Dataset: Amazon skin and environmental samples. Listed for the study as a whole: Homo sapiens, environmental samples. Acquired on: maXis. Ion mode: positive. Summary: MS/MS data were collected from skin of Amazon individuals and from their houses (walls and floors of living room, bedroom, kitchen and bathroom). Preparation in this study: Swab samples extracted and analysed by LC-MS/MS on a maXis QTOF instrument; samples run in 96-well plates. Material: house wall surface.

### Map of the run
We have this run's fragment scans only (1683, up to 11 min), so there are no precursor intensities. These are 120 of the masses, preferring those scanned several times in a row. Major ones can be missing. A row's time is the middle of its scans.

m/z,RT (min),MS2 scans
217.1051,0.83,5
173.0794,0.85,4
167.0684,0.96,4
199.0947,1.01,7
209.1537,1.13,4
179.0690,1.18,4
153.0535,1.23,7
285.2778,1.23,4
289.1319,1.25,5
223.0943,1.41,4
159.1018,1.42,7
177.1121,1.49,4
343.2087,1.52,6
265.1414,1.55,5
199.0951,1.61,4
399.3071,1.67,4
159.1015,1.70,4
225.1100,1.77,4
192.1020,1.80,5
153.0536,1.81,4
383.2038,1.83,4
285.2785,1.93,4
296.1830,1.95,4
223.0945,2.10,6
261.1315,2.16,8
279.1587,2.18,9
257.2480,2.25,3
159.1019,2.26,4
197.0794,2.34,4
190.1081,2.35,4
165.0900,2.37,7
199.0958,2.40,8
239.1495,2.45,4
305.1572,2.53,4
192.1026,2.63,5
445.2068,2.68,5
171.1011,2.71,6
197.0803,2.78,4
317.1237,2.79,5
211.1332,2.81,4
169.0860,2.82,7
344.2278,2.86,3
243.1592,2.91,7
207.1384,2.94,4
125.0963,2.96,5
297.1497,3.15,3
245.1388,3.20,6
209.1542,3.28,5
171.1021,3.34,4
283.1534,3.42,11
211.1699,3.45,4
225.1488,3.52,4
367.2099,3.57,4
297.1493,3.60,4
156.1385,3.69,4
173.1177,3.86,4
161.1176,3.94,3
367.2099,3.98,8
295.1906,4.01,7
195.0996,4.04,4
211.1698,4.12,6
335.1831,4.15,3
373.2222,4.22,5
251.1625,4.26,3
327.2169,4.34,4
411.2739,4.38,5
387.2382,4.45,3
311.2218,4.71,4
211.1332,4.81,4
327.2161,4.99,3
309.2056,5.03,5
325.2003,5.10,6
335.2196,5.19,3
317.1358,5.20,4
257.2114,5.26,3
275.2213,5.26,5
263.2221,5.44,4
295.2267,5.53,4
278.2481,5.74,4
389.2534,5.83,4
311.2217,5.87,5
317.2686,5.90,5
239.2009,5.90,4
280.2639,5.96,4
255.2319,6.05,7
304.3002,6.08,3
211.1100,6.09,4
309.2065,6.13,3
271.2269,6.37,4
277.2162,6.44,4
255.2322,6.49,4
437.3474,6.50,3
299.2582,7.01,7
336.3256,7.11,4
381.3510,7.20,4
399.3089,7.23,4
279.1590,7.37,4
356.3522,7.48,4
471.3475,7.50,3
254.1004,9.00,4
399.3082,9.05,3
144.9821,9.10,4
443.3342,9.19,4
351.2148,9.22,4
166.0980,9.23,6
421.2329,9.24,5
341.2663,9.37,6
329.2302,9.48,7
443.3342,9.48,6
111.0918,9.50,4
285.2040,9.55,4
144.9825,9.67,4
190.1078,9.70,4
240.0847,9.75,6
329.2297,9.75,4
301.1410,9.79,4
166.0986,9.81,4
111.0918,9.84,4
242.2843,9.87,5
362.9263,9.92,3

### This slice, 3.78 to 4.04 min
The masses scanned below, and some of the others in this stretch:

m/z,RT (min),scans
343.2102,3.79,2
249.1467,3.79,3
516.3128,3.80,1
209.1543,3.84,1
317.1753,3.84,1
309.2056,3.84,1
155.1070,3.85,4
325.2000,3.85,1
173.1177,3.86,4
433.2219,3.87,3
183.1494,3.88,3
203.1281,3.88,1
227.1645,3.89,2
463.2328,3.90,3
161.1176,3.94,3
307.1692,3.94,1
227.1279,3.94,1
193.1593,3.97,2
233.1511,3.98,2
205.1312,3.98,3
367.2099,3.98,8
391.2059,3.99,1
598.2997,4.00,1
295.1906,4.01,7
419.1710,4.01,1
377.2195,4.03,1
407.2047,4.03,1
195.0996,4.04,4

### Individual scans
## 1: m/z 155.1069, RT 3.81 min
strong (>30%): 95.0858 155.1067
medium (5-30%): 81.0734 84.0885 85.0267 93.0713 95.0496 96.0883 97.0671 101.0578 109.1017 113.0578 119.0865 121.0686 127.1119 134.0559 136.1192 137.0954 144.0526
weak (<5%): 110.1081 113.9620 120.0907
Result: Ion C9H15O2+, likely [M+H]+ of C9H14O2; structure open. Likely class: Lactones. A better scan would help confirm this.
Peak assignments: 95.0496 C6H7O+; 95.0858 C7H11+; 109.1017 C8H13+; 119.0865 C9H11+; 127.1119 C8H15O+; 137.0954 C9H13O+; 155.1067 C9H15O2+ (precursor)
Possible structures for C9H14O2 [M+H]+ (probability): Octahydrocoumarin, trans-(-)-, O=C1CCC2CCCCC2O1 30%; 5-pent-1-enyloxolan-2-one, CCCC=CC1CCC(=O)O1 16%; 5-(3-methylbut-1-enyl)oxolan-2-one, CC(C)C=CC1CCC(=O)O1 4%; 5-(2,2-dimethylcyclopropyl)oxolan-2-one, CC1(C)CC1C1CCC(=O)O1 3%; not listed 47%

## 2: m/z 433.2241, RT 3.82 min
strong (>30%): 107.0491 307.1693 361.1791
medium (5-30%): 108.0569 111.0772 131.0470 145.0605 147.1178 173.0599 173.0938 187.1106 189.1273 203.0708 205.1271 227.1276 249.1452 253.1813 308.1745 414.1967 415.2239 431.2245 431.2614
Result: Ion C24H33O7+, likely [M+H]+ of C24H32O7; structure open.
Peak assignments: 107.0491 C7H7O+; 108.0569 C7H8O+•; 147.1178 C11H15+; 173.0599 C11H9O2+; 187.1106 C13H15O+; 189.1273 C13H17O+; 203.0708 C12H11O3+; 227.1276 C12H19O4+; 253.1813 C15H25O3+; 307.1693 C21H23O2+; 361.1791 C24H25O3+

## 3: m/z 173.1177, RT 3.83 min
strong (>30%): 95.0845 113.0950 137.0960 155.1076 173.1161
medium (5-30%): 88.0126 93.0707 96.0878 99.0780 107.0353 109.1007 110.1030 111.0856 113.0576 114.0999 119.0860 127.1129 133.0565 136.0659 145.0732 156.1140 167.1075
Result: Ion C9H17O3+, likely [M+H]+ of C9H16O3; structure open. A better scan would help confirm this.
Peak assignments: 93.0707 C7H9+; 95.0845 C7H11+; 109.1007 C8H13+; 119.0860 C9H11+; 137.0960 C9H13O+; 155.1076 C9H15O2+; 173.1161 C9H17O3+ (precursor)
Possible structures for C9H16O3 [M+H]+ (probability): 4-oxononanoic acid, CCCCCC(=O)CCC(=O)O 18%; 6-(2-hydroxybutyl)oxan-2-one, CCC(O)CC1CCCC(=O)O1 5%; not listed 77%

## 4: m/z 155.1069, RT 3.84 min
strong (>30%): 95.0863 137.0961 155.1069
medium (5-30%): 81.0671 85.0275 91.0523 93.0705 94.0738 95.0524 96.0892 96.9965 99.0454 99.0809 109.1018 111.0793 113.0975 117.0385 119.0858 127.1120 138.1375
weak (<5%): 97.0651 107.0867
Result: Ion C9H15O2+, likely [M+H]+ of C9H14O2; structure open.
Peak assignments: 85.0275 C4H5O2+; 93.0705 C7H9+; 95.0863 C7H11+; 97.0651 C6H9O+; 99.0809 C6H11O+; 109.1018 C8H13+; 119.0858 C9H11+; 127.1120 C8H15O+; 137.0961 C9H13O+; 155.1069 C9H15O2+ (precursor)
Possible structures for C9H14O2 [M+H]+ (probability): 5-pent-1-enyloxolan-2-one, CCCC=CC1CCC(=O)O1 14%; 5-(3-methylbut-1-enyl)oxolan-2-one, CC(C)C=CC1CCC(=O)O1 4%; not listed 82%

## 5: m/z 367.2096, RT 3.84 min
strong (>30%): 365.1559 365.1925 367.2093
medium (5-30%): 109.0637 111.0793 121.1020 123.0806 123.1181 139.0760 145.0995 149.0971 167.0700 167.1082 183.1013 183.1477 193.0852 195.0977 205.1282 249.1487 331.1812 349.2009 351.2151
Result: Best ion formula, uncertain: C18H32NaO6+.

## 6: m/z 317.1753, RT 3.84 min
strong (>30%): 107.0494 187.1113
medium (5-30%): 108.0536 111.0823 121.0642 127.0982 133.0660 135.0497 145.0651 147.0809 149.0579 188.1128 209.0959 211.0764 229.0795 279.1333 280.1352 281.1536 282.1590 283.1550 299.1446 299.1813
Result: Ion C19H25O4+, likely [M+H]+ of C19H24O4; structure open.
Peak assignments: 107.0494 C7H7O+; 121.0642 C8H9O+; 145.0651 C10H9O+; 147.0809 C10H11O+; 187.1113 C13H15O+; 281.1536 C19H21O2+

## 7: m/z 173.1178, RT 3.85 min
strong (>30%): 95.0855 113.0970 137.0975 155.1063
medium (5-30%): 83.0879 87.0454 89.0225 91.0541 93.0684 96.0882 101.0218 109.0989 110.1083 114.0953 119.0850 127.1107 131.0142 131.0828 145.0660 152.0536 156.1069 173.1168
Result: Ion C9H17O3+, likely [M+H]+ of C9H16O3; structure open.
Peak assignments: 89.0225 C3H5O3+; 91.0541 C7H7+; 95.0855 C7H11+; 113.0970 C7H13O+; 119.0850 C9H11+; 155.1063 C9H15O2+; 173.1168 C9H17O3+ (precursor)

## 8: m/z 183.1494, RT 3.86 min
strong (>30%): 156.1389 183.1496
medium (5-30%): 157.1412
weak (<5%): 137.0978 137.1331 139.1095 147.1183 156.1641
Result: Composition C10H19N2O+; not identified further.
Peak assignments: 156.1389 C9H18NO+; 183.1496 C10H19N2O+ (precursor)

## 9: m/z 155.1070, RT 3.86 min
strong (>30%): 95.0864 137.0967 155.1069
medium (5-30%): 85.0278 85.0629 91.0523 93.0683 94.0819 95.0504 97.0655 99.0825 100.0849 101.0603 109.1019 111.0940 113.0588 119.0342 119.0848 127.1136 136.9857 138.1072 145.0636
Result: Ion C9H15O2+, likely [M+H]+ of C9H14O2; structure open. Likely class: Lactones.
Peak assignments: 85.0278 C4H5O2+; 95.0864 C7H11+; 97.0655 C6H9O+; 101.0603 C5H9O2+; 109.1019 C8H13+; 113.0588 C6H9O2+; 119.0848 C9H11+; 137.0967 C9H13O+; 155.1069 C9H15O2+ (precursor)
Possible structures for C9H14O2 [M+H]+ (probability): Octahydrocoumarin, trans-(-)-, O=C1CCC2CCCCC2O1 33%; 5-pent-1-enyloxolan-2-one, CCCC=CC1CCC(=O)O1 18%; 5-(3-methylbut-1-enyl)oxolan-2-one, CC(C)C=CC1CCC(=O)O1 5%; 5-(2,2-dimethylcyclopropyl)oxolan-2-one, CC1(C)CC1C1CCC(=O)O1 3%; not listed 41%

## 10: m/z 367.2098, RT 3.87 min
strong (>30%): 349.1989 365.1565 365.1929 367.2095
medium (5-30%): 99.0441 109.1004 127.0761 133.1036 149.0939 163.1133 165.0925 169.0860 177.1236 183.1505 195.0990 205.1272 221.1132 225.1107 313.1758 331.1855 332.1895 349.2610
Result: Best ion formula, uncertain: C20H31O6+. A better scan would help confirm this.

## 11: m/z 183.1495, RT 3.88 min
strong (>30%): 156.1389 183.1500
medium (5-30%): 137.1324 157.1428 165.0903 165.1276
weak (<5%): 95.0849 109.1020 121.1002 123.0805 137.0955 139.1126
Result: Composition C10H19N2O+; not identified further.
Peak assignments: 121.1002 C9H13+; 123.0805 C8H11O+; 139.1126 C9H15O+; 156.1389 C9H18NO+; 183.1500 C10H19N2O+ (precursor)

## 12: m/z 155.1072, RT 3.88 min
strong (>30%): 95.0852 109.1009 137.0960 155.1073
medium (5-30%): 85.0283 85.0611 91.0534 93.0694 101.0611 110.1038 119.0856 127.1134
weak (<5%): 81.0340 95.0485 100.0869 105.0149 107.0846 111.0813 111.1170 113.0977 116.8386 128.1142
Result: Composition C9H15O2+; not identified further.
Peak assignments: 81.0340 C5H5O+; 85.0283 C4H5O2+; 91.0534 C7H7+; 93.0694 C7H9+; 95.0485 C6H7O+; 95.0852 C7H11+; 107.0846 C8H11+; 109.1009 C8H13+; 111.0813 C7H11O+; 111.1170 C8H15+; 119.0856 C9H11+; 137.0960 C9H13O+; 155.1073 C9H15O2+ (precursor)

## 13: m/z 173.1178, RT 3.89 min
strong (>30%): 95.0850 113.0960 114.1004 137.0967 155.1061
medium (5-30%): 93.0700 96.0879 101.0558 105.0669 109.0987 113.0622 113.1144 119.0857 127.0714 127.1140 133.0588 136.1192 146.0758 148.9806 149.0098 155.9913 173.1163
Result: Ion C9H17O3+, likely [M+H]+ of C9H16O3; structure open. A better scan would help confirm this.
Peak assignments: 93.0700 C7H9+; 95.0850 C7H11+; 113.0960 C7H13O+; 119.0857 C9H11+; 137.0967 C9H13O+; 155.1061 C9H15O2+; 173.1163 C9H17O3+ (precursor)

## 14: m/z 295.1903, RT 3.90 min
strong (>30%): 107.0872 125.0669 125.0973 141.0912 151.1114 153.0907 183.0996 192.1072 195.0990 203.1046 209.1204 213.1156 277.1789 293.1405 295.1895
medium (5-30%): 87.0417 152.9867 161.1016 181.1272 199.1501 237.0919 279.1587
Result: Composition C17H27O4+; not identified further. Much of the strong signal is not assigned to this ion.

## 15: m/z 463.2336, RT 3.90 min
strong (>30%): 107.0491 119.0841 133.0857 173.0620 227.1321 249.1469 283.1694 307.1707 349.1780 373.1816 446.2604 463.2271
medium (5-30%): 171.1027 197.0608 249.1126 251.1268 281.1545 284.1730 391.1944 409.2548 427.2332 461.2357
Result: [M+H]+ of C25H34O8; a weak lead is OCC1OC(OC(CCCCc2ccc(O)cc2)CCc2ccc(O)cc2)C(O)C(O)C1O or something close to it.

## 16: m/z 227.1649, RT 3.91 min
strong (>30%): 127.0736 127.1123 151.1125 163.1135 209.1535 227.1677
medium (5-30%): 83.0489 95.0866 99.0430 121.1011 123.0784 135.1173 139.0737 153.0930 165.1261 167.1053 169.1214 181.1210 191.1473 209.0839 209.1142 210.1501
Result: Best ion formula, uncertain: C13H23O3+.

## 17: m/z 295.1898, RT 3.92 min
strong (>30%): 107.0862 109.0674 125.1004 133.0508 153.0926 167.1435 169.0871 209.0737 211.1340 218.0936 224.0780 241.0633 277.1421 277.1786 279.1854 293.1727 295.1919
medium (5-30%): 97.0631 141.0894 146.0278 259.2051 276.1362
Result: Composition C17H27O4+; not identified further. A better scan would help confirm this.

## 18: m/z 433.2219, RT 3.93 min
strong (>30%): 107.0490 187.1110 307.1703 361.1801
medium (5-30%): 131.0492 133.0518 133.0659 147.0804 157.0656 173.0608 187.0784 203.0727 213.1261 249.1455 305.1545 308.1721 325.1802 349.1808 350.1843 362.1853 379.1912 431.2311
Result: Ion C24H33O7+, likely [M+H]+ of C24H32O7; structure open.
Peak assignments: 107.0490 C7H7O+; 131.0492 C9H7O+; 147.0804 C10H11O+; 157.0656 C11H9O+; 173.0608 C11H9O2+; 187.1110 C13H15O+; 213.1261 C15H17O+; 305.1545 C21H21O2+; 307.1703 C21H23O2+; 325.1802 C21H25O3+; 349.1808 C23H25O3+; 361.1801 C24H25O3+; 379.1912 C24H27O4+

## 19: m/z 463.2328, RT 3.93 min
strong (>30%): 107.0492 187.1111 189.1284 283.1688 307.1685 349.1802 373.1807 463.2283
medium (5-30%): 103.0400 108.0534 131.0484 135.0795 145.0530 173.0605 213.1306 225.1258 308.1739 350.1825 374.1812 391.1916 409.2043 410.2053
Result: Ion C25H35O8+, likely [M+H]+ of C25H34O8; structure open.
Peak assignments: 103.0400 C4H7O3+; 107.0492 C7H7O+; 131.0484 C9H7O+; 135.0795 C9H11O+; 173.0605 C11H9O2+; 187.1111 C13H15O+; 189.1284 C13H17O+; 283.1688 C19H23O2+; 349.1802 C23H25O3+; 373.1807 C25H25O3+; 391.1916 C25H27O4+; 463.2283 C25H35O8+ (precursor)
Possible structures for C25H34O8 [M+H]+ (probability): OCC1OC(OC(CCCCc2ccc(O)cc2)CCc2ccc(O)cc2)C(O)C(O)C1O 10%; not listed 90%

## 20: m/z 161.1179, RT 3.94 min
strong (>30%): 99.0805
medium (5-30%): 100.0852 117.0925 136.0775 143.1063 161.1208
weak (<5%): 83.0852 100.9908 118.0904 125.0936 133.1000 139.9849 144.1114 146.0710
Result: Best ion formula, uncertain: C8H17O3+. A better scan would help confirm this.
Peak assignments: 83.0852 C6H11+; 99.0805 C6H11O+; 143.1063 C8H15O2+

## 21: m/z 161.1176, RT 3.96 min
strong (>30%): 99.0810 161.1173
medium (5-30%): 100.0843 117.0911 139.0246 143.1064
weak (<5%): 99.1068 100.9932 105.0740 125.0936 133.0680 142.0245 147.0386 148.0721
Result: Ion C8H17O3+, likely [M+H]+ of C8H16O3; structure open. A better scan would help confirm this.
Peak assignments: 99.0810 C6H11O+; 117.0911 C6H13O2+; 143.1064 C8H15O2+; 161.1173 C8H17O3+ (precursor)
Possible structures for C8H16O3 [M+H]+ (probability): 2-hydroxyethyl hexanoate, CCCCCC(=O)OCCO 16%; not listed 84%

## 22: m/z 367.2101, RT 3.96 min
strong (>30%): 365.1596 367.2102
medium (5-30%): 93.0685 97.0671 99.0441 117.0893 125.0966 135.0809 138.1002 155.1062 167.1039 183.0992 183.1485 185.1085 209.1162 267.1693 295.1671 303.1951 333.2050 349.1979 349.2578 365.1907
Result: Best ion formula, uncertain: C20H31O6+. A better scan would help confirm this.

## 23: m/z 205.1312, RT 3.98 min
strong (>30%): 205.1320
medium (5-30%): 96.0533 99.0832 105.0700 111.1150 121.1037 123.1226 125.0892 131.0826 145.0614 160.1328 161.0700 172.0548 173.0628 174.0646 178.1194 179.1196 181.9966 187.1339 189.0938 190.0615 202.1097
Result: Best ion formula, uncertain: C10H18N2NaO+. Another ion of the same compound would help confirm this.

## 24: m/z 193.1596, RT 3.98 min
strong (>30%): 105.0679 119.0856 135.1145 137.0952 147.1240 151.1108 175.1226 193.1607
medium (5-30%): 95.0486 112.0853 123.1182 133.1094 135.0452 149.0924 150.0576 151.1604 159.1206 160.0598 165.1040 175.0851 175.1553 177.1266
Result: Small ions: 119.0856 C9H11+. Formula candidates: C13H21O+, score 0.32.

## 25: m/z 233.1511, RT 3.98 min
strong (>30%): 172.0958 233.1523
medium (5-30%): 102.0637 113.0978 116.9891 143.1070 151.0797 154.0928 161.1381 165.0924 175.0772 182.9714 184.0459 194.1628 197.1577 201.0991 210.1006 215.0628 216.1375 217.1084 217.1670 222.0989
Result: Best ion formula, uncertain: C13H22NaO2+. Another ion of the same compound would help confirm this. Much of the strong signal is not assigned to this ion.

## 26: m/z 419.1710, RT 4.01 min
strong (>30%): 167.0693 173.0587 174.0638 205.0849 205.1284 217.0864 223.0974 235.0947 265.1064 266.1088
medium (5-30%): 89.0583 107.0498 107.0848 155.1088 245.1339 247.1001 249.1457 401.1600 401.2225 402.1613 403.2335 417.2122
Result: Tentatively syringaresinol, COc1cc(C2OCC3C(c4cc(OC)c(O)c(OC)c4)OCC23)cc(OC)c1O (C22H26O8, [M+H]+).

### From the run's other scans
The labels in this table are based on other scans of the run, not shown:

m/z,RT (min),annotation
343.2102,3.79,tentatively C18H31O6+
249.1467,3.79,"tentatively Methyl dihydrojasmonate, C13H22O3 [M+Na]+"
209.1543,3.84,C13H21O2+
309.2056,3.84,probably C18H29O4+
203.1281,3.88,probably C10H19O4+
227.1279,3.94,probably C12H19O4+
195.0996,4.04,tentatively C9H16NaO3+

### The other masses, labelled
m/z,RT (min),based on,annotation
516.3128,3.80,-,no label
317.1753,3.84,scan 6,probably C19H24O4 [M+H]+
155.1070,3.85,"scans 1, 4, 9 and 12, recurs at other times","probably C9H14O2 [M+H]+ (perhaps background, or a peak's tail)"
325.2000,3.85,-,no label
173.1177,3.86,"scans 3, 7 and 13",probably C9H16O3 [M+H]+
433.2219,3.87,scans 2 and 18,probably C24H32O7 [M+H]+
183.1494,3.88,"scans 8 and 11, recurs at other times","C10H19N2O+ (perhaps background, or a peak's tail)"
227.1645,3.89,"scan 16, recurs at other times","tentatively C13H23O3+ (perhaps background, or a peak's tail)"
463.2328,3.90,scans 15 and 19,"tentatively OCC1OC(OC(CCCCc2ccc(O)cc2)CCc2ccc(O)cc2)C(O)C(O)C1O or an isomer, C25H34O8 [M+H]+"
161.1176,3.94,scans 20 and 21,probably C8H16O3 [M+H]+
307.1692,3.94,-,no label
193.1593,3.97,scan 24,no label
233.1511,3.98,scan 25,tentatively C13H22NaO2+ (the spectrum may be mixed)
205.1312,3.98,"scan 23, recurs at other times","tentatively C10H18N2NaO+ (perhaps background, or a peak's tail)"
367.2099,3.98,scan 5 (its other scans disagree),tentatively C18H32NaO6+
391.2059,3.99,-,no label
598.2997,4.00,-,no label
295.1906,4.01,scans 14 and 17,probably C17H27O4+ (the spectrum may be mixed)
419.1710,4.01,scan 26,"tentatively syringaresinol, C22H26O8 [M+H]+"
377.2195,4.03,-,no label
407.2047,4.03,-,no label